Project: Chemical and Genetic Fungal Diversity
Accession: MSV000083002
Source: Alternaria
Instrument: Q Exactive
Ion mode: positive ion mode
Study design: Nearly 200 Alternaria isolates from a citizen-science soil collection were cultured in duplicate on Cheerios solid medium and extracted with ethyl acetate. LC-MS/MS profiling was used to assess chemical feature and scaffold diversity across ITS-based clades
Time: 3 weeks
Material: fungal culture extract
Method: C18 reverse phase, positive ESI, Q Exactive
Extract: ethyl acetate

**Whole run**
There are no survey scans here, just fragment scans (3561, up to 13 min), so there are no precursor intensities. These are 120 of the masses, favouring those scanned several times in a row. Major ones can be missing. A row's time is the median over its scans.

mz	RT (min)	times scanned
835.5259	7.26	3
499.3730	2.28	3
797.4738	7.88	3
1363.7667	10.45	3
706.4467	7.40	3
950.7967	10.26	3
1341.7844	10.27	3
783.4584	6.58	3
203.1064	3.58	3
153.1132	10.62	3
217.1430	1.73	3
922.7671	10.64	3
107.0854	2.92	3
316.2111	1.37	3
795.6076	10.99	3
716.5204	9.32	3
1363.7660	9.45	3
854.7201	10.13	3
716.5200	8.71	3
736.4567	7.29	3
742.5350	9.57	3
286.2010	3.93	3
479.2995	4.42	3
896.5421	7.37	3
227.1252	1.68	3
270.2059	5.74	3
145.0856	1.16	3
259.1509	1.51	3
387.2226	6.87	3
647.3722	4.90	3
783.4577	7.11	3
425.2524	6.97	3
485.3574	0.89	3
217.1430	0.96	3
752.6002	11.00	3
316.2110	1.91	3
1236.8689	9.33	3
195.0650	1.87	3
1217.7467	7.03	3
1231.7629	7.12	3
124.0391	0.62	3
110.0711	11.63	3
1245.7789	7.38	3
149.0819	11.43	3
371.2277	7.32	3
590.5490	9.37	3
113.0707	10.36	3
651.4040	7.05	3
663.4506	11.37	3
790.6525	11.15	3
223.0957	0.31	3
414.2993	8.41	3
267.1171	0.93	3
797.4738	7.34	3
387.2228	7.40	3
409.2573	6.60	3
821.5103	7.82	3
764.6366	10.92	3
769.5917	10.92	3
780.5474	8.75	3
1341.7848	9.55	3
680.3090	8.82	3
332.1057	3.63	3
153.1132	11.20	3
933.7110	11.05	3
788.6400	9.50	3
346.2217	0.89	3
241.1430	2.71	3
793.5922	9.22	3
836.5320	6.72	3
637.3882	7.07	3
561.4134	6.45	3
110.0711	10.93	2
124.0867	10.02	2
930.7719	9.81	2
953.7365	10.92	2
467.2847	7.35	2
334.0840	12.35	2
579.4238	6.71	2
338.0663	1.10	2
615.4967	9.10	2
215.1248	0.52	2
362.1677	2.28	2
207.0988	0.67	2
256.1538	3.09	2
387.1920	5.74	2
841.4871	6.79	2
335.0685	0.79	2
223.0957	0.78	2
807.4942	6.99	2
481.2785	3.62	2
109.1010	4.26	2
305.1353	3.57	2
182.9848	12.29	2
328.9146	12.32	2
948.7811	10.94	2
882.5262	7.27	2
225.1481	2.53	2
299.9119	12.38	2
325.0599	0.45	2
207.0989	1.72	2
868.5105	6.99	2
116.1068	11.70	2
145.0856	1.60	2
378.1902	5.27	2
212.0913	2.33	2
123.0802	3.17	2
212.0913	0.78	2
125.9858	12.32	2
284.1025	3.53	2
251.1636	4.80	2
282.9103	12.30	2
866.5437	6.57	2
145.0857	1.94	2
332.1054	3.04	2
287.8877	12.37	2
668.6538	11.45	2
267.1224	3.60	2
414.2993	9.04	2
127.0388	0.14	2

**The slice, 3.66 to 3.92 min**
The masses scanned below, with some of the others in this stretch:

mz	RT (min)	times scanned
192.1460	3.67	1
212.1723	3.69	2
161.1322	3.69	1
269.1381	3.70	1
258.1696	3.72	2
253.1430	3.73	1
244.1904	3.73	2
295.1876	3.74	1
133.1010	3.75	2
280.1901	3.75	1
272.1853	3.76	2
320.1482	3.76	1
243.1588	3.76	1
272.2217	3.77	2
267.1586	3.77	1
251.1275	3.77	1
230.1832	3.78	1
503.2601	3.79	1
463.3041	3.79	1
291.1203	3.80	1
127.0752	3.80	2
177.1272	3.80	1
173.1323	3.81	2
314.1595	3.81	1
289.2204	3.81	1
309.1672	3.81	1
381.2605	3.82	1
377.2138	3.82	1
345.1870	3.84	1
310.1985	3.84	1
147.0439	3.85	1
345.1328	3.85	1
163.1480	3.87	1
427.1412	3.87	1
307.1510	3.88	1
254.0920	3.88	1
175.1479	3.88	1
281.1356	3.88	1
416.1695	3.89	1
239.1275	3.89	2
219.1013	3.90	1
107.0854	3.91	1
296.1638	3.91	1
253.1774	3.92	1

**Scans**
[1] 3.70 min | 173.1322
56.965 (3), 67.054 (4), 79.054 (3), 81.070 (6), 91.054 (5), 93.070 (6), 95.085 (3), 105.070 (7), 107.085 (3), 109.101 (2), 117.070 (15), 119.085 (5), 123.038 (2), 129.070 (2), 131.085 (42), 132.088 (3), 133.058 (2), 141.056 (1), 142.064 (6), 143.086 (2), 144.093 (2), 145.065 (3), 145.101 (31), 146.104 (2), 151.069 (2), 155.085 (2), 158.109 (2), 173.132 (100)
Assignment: Ion formula C13H17+; adduct and structure open. Estimated probability 0.99.
Annotated peaks: 67.054 = C5H7+; 79.054 = C6H7+ loss of C7H10; 81.070 = C6H9+ loss of C7H8; 91.054 = C7H7+ loss of C6H10; 93.070 = C7H9+ loss of C6H8; 95.085 = C7H11+ loss of C6H6; 105.070 = C8H9+ loss of C5H8; 107.085 = C8H11+ loss of C5H6; 109.101 = C8H13+ loss of C5H4; 117.070 = C9H9+ loss of C4H8; 119.085 = C9H11+ loss of C4H6; 129.070 = C10H9+ loss of C3H8; 131.085 = C10H11+ loss of C3H6; 145.101 = C11H13+ loss of C2H4; 173.132 = C13H17+ precursor

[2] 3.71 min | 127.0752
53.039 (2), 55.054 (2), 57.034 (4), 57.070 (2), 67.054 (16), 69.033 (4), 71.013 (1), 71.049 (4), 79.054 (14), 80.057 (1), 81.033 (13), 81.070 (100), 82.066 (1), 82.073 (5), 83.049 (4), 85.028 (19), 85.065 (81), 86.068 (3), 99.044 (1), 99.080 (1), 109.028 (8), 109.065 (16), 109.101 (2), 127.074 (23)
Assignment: Ion formula C7H11O2+; adduct and structure open. Estimated probability 1.00.
Annotated peaks: 67.054 = C5H7+ loss of C2H4O2; 69.033 = C4H5O+ loss of C3H6O; 79.054 = C6H7+ loss of CH4O2; 81.033 = C5H5O+ loss of C2H6O; 81.070 = C6H9+ loss of CH2O2; 83.049 = C5H7O+ loss of C2H4O; 85.028 = C4H5O2+ loss of C3H6; 85.065 = C5H9O+ loss of C2H2O; 109.065 = C7H9O+ loss of H2O; 127.074 = C7H11O2+ precursor

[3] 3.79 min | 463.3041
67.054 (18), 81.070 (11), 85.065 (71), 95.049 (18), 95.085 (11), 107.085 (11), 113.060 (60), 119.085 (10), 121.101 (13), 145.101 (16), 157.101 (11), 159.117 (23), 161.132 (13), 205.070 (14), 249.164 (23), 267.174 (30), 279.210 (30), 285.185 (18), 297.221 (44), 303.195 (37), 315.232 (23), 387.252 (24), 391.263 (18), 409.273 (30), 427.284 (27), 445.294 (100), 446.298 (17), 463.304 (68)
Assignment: Ion formula C27H43O6+; adduct and structure open. Estimated probability 1.00.
Annotated peaks: 67.054 = C5H7+; 81.070 = C6H9+; 85.065 = C5H9O+; 95.049 = C6H7O+; 95.085 = C7H11+; 107.085 = C8H11+; 113.060 = C6H9O2+; 119.085 = C9H11+; 145.101 = C11H13+; 157.101 = C12H13+; 159.117 = C12H15+; 161.132 = C12H17+; 205.070 = C8H13O6+; 249.164 = C19H21+; 285.185 = C19H25O2+; 297.221 = C21H29O+; 303.195 = C19H27O3+; 315.232 = C21H31O2+; 387.252 = C24H35O4+ loss of C3H8O2; 391.263 = C27H35O2+; 409.273 = C27H37O3+ loss of 3 H2O; 427.284 = C27H39O4+ loss of 2 H2O; 445.294 = C27H41O5+ loss of H2O; 463.304 = C27H43O6+ precursor

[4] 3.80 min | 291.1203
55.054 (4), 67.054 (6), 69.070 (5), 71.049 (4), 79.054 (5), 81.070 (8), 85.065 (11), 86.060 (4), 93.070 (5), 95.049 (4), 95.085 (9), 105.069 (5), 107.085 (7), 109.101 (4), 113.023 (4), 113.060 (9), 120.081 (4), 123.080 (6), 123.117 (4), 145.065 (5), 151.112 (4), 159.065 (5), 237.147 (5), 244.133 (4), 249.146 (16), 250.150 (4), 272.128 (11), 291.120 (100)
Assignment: Low-mass fragments fit 159.065 C7H11O4+, 151.112 C10H15O+, 123.117 C9H15+, 123.080 C8H11O+, 120.081 C8H10N+, 113.060 C6H9O2+, 113.023 C5H5O3+, 109.101 C8H13+, 107.085 C8H11+, 105.069 C8H9+, 95.085 C7H11+, 95.049 C6H7O+, 93.070 C7H9+, 86.060 C4H8NO+, 85.065 C5H9O+, 81.070 C6H9+, 79.054 C6H7+, 71.049 C4H7O+, 69.070 C5H9+, 67.054 C5H7+, 55.054 C4H7+.

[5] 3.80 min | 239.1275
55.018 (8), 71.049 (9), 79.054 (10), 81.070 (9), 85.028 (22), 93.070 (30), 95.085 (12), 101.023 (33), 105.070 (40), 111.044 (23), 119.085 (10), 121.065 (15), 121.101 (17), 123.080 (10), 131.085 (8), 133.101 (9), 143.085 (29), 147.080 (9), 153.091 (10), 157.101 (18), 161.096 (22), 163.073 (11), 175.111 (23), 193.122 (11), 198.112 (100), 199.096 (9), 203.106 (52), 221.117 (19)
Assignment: Likely formula C13H18O4 ([M+H]+, ion C13H19O4+). Estimated probability 0.81.
Annotated peaks: 55.018 = C3H3O+; 71.049 = C4H7O+; 79.054 = C6H7+; 81.070 = C6H9+; 85.028 = C4H5O2+; 93.070 = C7H9+; 95.085 = C7H11+; 101.023 = C4H5O3+; 105.070 = C8H9+; 111.044 = C6H7O2+; 119.085 = C9H11+; 121.065 = C8H9O+; 123.080 = C8H11O+; 131.085 = C10H11+; 133.101 = C10H13+; 143.085 = C11H11+; 147.080 = C10H11O+ loss of C3H8O3; 153.091 = C9H13O2+ loss of C4H6O2; 157.101 = C12H13+; 161.096 = C11H13O+ loss of C2H6O3; 175.111 = C12H15O+ loss of CH2O2 + H2O; 193.122 = C12H17O2+ loss of CH2O2; 199.096 = C10H15O4+ loss of C3H4; 203.106 = C13H15O2+ loss of 2 H2O; 221.117 = C13H17O3+ loss of H2O

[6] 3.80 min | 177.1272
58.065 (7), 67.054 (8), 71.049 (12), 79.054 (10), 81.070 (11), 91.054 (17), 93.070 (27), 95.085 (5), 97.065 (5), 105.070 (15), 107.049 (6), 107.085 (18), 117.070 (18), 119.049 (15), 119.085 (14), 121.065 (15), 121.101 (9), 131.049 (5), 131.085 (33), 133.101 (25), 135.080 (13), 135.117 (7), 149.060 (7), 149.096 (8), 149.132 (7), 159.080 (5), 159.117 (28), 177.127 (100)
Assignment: Ion formula C12H17O+; adduct and structure open. Estimated probability 1.00.
Annotated peaks: 67.054 = C5H7+; 71.049 = C4H7O+; 79.054 = C6H7+ loss of C6H10O; 81.070 = C6H9+ loss of C6H8O; 91.054 = C7H7+ loss of C5H10O; 93.070 = C7H9+ loss of C5H8O; 95.085 = C7H11+ loss of C5H6O; 97.065 = C6H9O+ loss of C6H8; 105.070 = C8H9+ loss of C4H8O; 107.049 = C7H7O+ loss of C5H10; 107.085 = C8H11+ loss of C4H6O; 117.070 = C9H9+ loss of C3H8O; 119.049 = C8H7O+ loss of C4H10; 119.085 = C9H11+ loss of C3H6O; 121.065 = C8H9O+ loss of C4H8; 131.085 = C10H11+ loss of C2H6O; 133.101 = C10H13+ loss of C2H4O; 135.080 = C9H11O+ loss of C3H6; 135.117 = C10H15+ loss of C2H2O; 149.096 = C10H13O+ loss of C2H4; 149.132 = C11H17+ loss of CO; 159.117 = C12H15+ loss of H2O; 177.127 = C12H17O+ precursor

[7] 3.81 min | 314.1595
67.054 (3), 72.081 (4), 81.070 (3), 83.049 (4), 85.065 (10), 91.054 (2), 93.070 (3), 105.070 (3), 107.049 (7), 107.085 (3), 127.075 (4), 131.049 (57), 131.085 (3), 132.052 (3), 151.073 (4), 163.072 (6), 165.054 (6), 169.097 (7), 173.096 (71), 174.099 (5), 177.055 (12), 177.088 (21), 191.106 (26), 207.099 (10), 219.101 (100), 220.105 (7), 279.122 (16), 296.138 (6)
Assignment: Likely formula C15H20O6 ([M+NH4]+, ion C15H24NO6+). Estimated probability 0.98.
Annotated peaks: 85.065 = C5H9O+; 107.049 = C7H7O+; 127.075 = C7H11O2+; 131.049 = C9H7O+; 165.054 = C9H9O3+; 173.096 = C12H13O+; 191.106 = C12H15O2+; 219.101 = C13H15O3+; 279.122 = C15H19O5+ loss of H2O + NH3
Ranked candidates for C15H20O6 [M+NH4]+: CC(=O)OC(COc1ccc(CC(=O)O)cc1)C(C)(C)O (in silico), p=0.12; not listed, p=0.88

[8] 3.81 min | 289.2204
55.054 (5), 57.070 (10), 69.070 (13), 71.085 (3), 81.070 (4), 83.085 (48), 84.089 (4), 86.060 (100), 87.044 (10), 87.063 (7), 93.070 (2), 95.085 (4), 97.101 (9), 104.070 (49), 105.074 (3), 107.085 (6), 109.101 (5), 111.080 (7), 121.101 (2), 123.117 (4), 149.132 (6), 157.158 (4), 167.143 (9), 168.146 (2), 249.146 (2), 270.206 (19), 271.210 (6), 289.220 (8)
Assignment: Low-mass fragments fit 97.101 C7H13+, 87.044 C4H7O2+, 86.060 C4H8NO+, 83.085 C6H11+, 69.070 C5H9+, 57.070 C4H9+.

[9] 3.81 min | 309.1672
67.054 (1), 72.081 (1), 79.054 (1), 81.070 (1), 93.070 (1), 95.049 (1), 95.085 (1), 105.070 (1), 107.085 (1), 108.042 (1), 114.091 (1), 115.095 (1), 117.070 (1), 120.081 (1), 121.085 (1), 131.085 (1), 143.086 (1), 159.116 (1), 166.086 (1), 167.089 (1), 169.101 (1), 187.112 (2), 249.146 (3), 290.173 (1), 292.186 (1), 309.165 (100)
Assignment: Losses from the precursor: C2H4O2 to 249.146. Low-mass fragments fit 169.101 C13H13+, 159.116 C12H15+, 131.085 C10H11+, 120.081 C8H10N+, 117.070 C9H9+, 114.091 C6H12NO+, 107.085 C8H11+, 105.070 C8H9+, 95.085 C7H11+, 95.049 C6H7O+, 93.070 C7H9+, 81.070 C6H9+, 79.054 C6H7+, 72.081 C4H10N+, 67.054 C5H7+.

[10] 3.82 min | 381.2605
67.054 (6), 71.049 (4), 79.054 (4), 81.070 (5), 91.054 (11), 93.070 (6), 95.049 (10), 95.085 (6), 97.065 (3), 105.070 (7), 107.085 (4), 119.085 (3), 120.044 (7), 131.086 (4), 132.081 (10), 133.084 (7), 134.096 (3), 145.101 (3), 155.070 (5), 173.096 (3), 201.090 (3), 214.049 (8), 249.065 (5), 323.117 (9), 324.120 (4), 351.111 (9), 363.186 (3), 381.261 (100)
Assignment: Ion formula probably C20H38NaO5+. This scan alone may not settle the call. Estimated probability 0.68.
Annotated peaks: 67.054 = C5H7+; 71.049 = C4H7O+; 79.054 = C6H7+; 81.070 = C6H9+; 91.054 = C7H7+; 93.070 = C7H9+; 95.049 = C6H7O+; 95.085 = C7H11+; 97.065 = C6H9O+; 105.070 = C8H9+; 107.085 = C8H11+; 119.085 = C9H11+; 131.086 = C10H11+; 145.101 = C11H13+; 155.070 = C8H11O3+; 173.096 = C12H13O+; 381.261 = C20H38NaO5+ precursor

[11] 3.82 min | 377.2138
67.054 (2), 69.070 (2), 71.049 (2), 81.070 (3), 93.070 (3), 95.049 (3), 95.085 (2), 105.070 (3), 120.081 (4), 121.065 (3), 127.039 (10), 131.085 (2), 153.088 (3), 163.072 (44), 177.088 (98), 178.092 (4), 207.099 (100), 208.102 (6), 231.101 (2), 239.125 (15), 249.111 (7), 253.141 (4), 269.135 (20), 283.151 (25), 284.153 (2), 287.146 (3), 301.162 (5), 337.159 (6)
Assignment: [M+H]+ of C14H28N6O6; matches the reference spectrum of O(C)CN(COC)c1nc(N(CO)COC)nc(N(COC)COC)n1.
Annotated peaks: 81.070 = C6H9+; 93.070 = C7H9+; 95.049 = C6H7O+; 95.085 = C7H11+; 105.070 = C8H9+; 121.065 = C8H9O+; 131.085 = C10H11+; 163.072 = C6H7N6+; 177.088 = C7H9N6+; 207.099 = C8H11N6O+; 283.151 = C11H19N6O3+; 287.146 = C10H19N6O4+ loss of C4H10O2; 301.162 = C11H21N6O4+ loss of C3H8O2

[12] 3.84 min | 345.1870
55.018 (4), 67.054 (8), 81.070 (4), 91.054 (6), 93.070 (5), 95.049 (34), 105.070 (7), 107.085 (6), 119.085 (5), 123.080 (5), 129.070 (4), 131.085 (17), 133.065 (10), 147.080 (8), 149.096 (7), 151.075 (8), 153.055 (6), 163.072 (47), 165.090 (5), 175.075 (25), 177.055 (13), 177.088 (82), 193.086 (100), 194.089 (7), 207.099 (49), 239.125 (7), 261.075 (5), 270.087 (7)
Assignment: Ion formula probably C15H30NaO7+. Another ion of the same compound would help confirm this. Estimated probability 0.66.
Annotated peaks: 55.018 = C3H3O+; 67.054 = C5H7+; 81.070 = C6H9+; 91.054 = C7H7+; 93.070 = C7H9+; 95.049 = C6H7O+; 105.070 = C8H9+; 107.085 = C8H11+; 119.085 = C9H11+; 123.080 = C8H11O+; 131.085 = C10H11+; 133.065 = C9H9O+; 147.080 = C10H11O+; 149.096 = C10H13O+; 151.075 = C9H11O2+; 153.055 = C8H9O3+; 165.090 = C10H13O2+; 175.075 = C11H11O2+; 239.125 = C11H20NaO4+

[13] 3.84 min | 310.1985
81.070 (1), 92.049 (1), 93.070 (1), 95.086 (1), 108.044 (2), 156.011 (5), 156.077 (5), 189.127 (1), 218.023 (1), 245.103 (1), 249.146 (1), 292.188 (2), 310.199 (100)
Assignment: Ion formula probably C15H29NNaO4+. Another ion of the same compound would help confirm this.

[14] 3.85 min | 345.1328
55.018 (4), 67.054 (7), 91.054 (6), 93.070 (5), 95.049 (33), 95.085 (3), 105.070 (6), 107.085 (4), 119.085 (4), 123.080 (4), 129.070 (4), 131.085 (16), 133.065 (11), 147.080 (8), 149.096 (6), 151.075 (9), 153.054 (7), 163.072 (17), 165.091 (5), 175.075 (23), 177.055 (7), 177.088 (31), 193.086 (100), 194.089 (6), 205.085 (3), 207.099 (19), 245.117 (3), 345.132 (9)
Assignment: Ion formula C19H21O6+; adduct and structure open. Estimated probability 0.99.
Annotated peaks: 67.054 = C5H7+; 91.054 = C7H7+; 93.070 = C7H9+; 95.049 = C6H7O+; 105.070 = C8H9+; 107.085 = C8H11+; 119.085 = C9H11+; 123.080 = C8H11O+; 129.070 = C10H9+; 131.085 = C10H11+; 133.065 = C9H9O+; 147.080 = C10H11O+; 149.096 = C10H13O+; 151.075 = C9H11O2+; 153.054 = C8H9O3+; 165.091 = C10H13O2+; 175.075 = C11H11O2+; 177.055 = C10H9O3+; 193.086 = C11H13O3+; 345.132 = C19H21O6+ precursor

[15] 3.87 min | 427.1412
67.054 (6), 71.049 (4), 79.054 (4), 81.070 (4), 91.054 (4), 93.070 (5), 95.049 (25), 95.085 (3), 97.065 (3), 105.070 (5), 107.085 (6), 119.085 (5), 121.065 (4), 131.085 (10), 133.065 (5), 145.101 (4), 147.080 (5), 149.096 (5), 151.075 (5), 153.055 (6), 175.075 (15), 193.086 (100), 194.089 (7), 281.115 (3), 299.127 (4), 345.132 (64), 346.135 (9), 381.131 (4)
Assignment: Low-mass fragments fit 153.055 C8H9O3+, 131.085 C10H11+, 107.085 C8H11+, 95.049 C6H7O+, 93.070 C7H9+, 67.054 C5H7+. Ranked ion formulas (unconfirmed): C20H27O8S+, score 0.38.

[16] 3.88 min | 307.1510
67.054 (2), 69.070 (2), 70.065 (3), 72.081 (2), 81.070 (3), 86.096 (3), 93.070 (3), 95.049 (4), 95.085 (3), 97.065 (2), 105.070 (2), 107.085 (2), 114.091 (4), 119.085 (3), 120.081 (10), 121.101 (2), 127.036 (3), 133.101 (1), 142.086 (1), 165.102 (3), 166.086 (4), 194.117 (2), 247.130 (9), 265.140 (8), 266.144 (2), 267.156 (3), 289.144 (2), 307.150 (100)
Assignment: Losses from the precursor: C2H2O to 265.140, C2H4O2 to 247.130. Ranked ion formulas (unconfirmed): C13H19N6O3+, score 0.67. Top candidate: [M+H]+ of C13H18N6O3. If C13H19N6O3+: assigned ions: 265.140 C11H17N6O2+, 247.130 C11H15N6O+, 166.086 C9H12NO2+, 165.102 C9H13N2O+, 142.086 C7H12NO2+, 120.081 C8H10N+, 119.085 C9H11+, 114.091 C6H12NO+, 107.085 C8H11+, 105.070 C8H9+, 97.065 C6H9O+, 95.085 C7H11+, 95.049 C6H7O+, 93.070 C7H9+, 86.096 C5H12N+, 81.070 C6H9+, 72.081 C4H10N+, 70.065 C4H8N+, 69.070 C5H9+, 67.054 C5H7+.

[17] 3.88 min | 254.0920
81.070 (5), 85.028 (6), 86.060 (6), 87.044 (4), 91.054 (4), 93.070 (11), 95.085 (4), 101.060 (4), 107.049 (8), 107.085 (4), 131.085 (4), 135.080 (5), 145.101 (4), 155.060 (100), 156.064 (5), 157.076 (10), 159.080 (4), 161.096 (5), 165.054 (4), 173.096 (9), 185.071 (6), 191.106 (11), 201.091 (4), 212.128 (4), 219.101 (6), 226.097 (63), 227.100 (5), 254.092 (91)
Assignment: Losses from the precursor: CO to 226.097. Low-mass fragments fit 157.076 C10H9N2+, 107.049 C7H7O+, 93.070 C7H9+, 86.060 C4H8NO+, 85.028 C4H5O2+. Ranked ion formulas (unconfirmed): C14H12N3O2+, score 0.48.

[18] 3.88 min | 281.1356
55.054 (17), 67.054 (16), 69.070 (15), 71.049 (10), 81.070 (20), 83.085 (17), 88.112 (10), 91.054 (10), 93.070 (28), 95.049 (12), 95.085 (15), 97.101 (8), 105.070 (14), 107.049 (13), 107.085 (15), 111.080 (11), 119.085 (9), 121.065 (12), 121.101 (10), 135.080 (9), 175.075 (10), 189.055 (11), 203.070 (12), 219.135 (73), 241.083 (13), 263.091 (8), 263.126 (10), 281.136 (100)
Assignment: Ion formula C13H22NaO5+; adduct and structure open. Another ion of the same compound would help confirm this. Estimated probability 0.95.
Annotated peaks: 55.054 = C4H7+; 67.054 = C5H7+; 69.070 = C5H9+; 71.049 = C4H7O+; 81.070 = C6H9+; 83.085 = C6H11+; 91.054 = C7H7+; 93.070 = C7H9+; 95.049 = C6H7O+; 95.085 = C7H11+; 97.101 = C7H13+; 105.070 = C8H9+; 107.049 = C7H7O+; 107.085 = C8H11+; 111.080 = C7H11O+; 119.085 = C9H11+; 121.065 = C8H9O+; 135.080 = C9H11O+; 175.075 = C11H11O2+; 219.135 = C12H20NaO2+ loss of CH2O3; 263.126 = C13H20NaO4+ loss of H2O; 281.136 = C13H22NaO5+ precursor

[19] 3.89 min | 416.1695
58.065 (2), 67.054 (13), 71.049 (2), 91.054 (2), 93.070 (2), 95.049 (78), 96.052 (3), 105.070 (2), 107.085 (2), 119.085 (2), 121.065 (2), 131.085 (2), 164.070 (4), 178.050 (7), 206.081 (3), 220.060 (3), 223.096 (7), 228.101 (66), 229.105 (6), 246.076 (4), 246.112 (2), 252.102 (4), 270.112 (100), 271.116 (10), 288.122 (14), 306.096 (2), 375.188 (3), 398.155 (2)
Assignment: Likely formula C22H25NO7 ([M+H]+, ion C22H26NO7+). Estimated probability 0.83.
Annotated peaks: 67.054 = C5H7+; 95.049 = C6H7O+; 164.070 = C9H10NO2+; 178.050 = C9H8NO3+; 223.096 = C12H15O4+; 228.101 = C14H14NO2+; 246.076 = C13H12NO4+; 270.112 = C16H16NO3+; 288.122 = C16H18NO4+

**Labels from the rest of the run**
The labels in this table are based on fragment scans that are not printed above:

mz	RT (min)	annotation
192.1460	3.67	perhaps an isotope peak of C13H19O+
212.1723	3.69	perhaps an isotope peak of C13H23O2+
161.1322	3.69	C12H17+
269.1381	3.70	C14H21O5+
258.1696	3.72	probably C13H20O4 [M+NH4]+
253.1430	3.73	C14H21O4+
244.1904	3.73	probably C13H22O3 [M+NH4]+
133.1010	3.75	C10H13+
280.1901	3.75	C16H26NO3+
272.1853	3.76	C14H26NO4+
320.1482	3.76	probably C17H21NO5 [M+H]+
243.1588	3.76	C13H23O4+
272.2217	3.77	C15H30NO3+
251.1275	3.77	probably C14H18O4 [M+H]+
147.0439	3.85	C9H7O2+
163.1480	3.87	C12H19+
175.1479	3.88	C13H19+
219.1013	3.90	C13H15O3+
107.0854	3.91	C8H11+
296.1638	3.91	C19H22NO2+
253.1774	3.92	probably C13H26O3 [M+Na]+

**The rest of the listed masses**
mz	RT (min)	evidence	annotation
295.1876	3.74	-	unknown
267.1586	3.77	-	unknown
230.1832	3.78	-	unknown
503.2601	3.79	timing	probably [2M+Na]+ of the molecule that gives 258.1696 (C13H20O4)
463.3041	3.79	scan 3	C27H43O6+
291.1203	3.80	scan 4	unknown
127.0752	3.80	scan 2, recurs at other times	C7H11O2+ (perhaps background, or a peak's tail)
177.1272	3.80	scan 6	C12H17O+
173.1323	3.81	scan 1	C13H17+
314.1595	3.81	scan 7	probably C15H20O6 [M+NH4]+
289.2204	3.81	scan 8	unknown
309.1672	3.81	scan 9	unknown
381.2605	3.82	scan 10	tentatively C20H38NaO5+
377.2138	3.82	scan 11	putatively COCN(CO)c1nc(N(COC)COC)nc(N(COC)COC)n1, C14H28N6O6 [M+H]+, usually a lab contaminant
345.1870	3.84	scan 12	tentatively C15H30NaO7+
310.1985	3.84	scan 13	tentatively C15H29NNaO4+
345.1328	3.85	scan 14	C19H21O6+
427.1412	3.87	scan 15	unknown
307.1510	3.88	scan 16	unknown
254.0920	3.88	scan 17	unknown
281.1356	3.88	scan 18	probably C13H22NaO5+
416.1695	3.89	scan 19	probably C22H25NO7 [M+H]+
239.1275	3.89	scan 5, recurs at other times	probably C13H18O4 [M+H]+ (perhaps background, or a peak's tail)

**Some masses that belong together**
- At 3.72 min, 2 masses probably come from one molecule, C13H20O4: 258.1696 [M+NH4]+ and 503.2601 [2M+Na]+.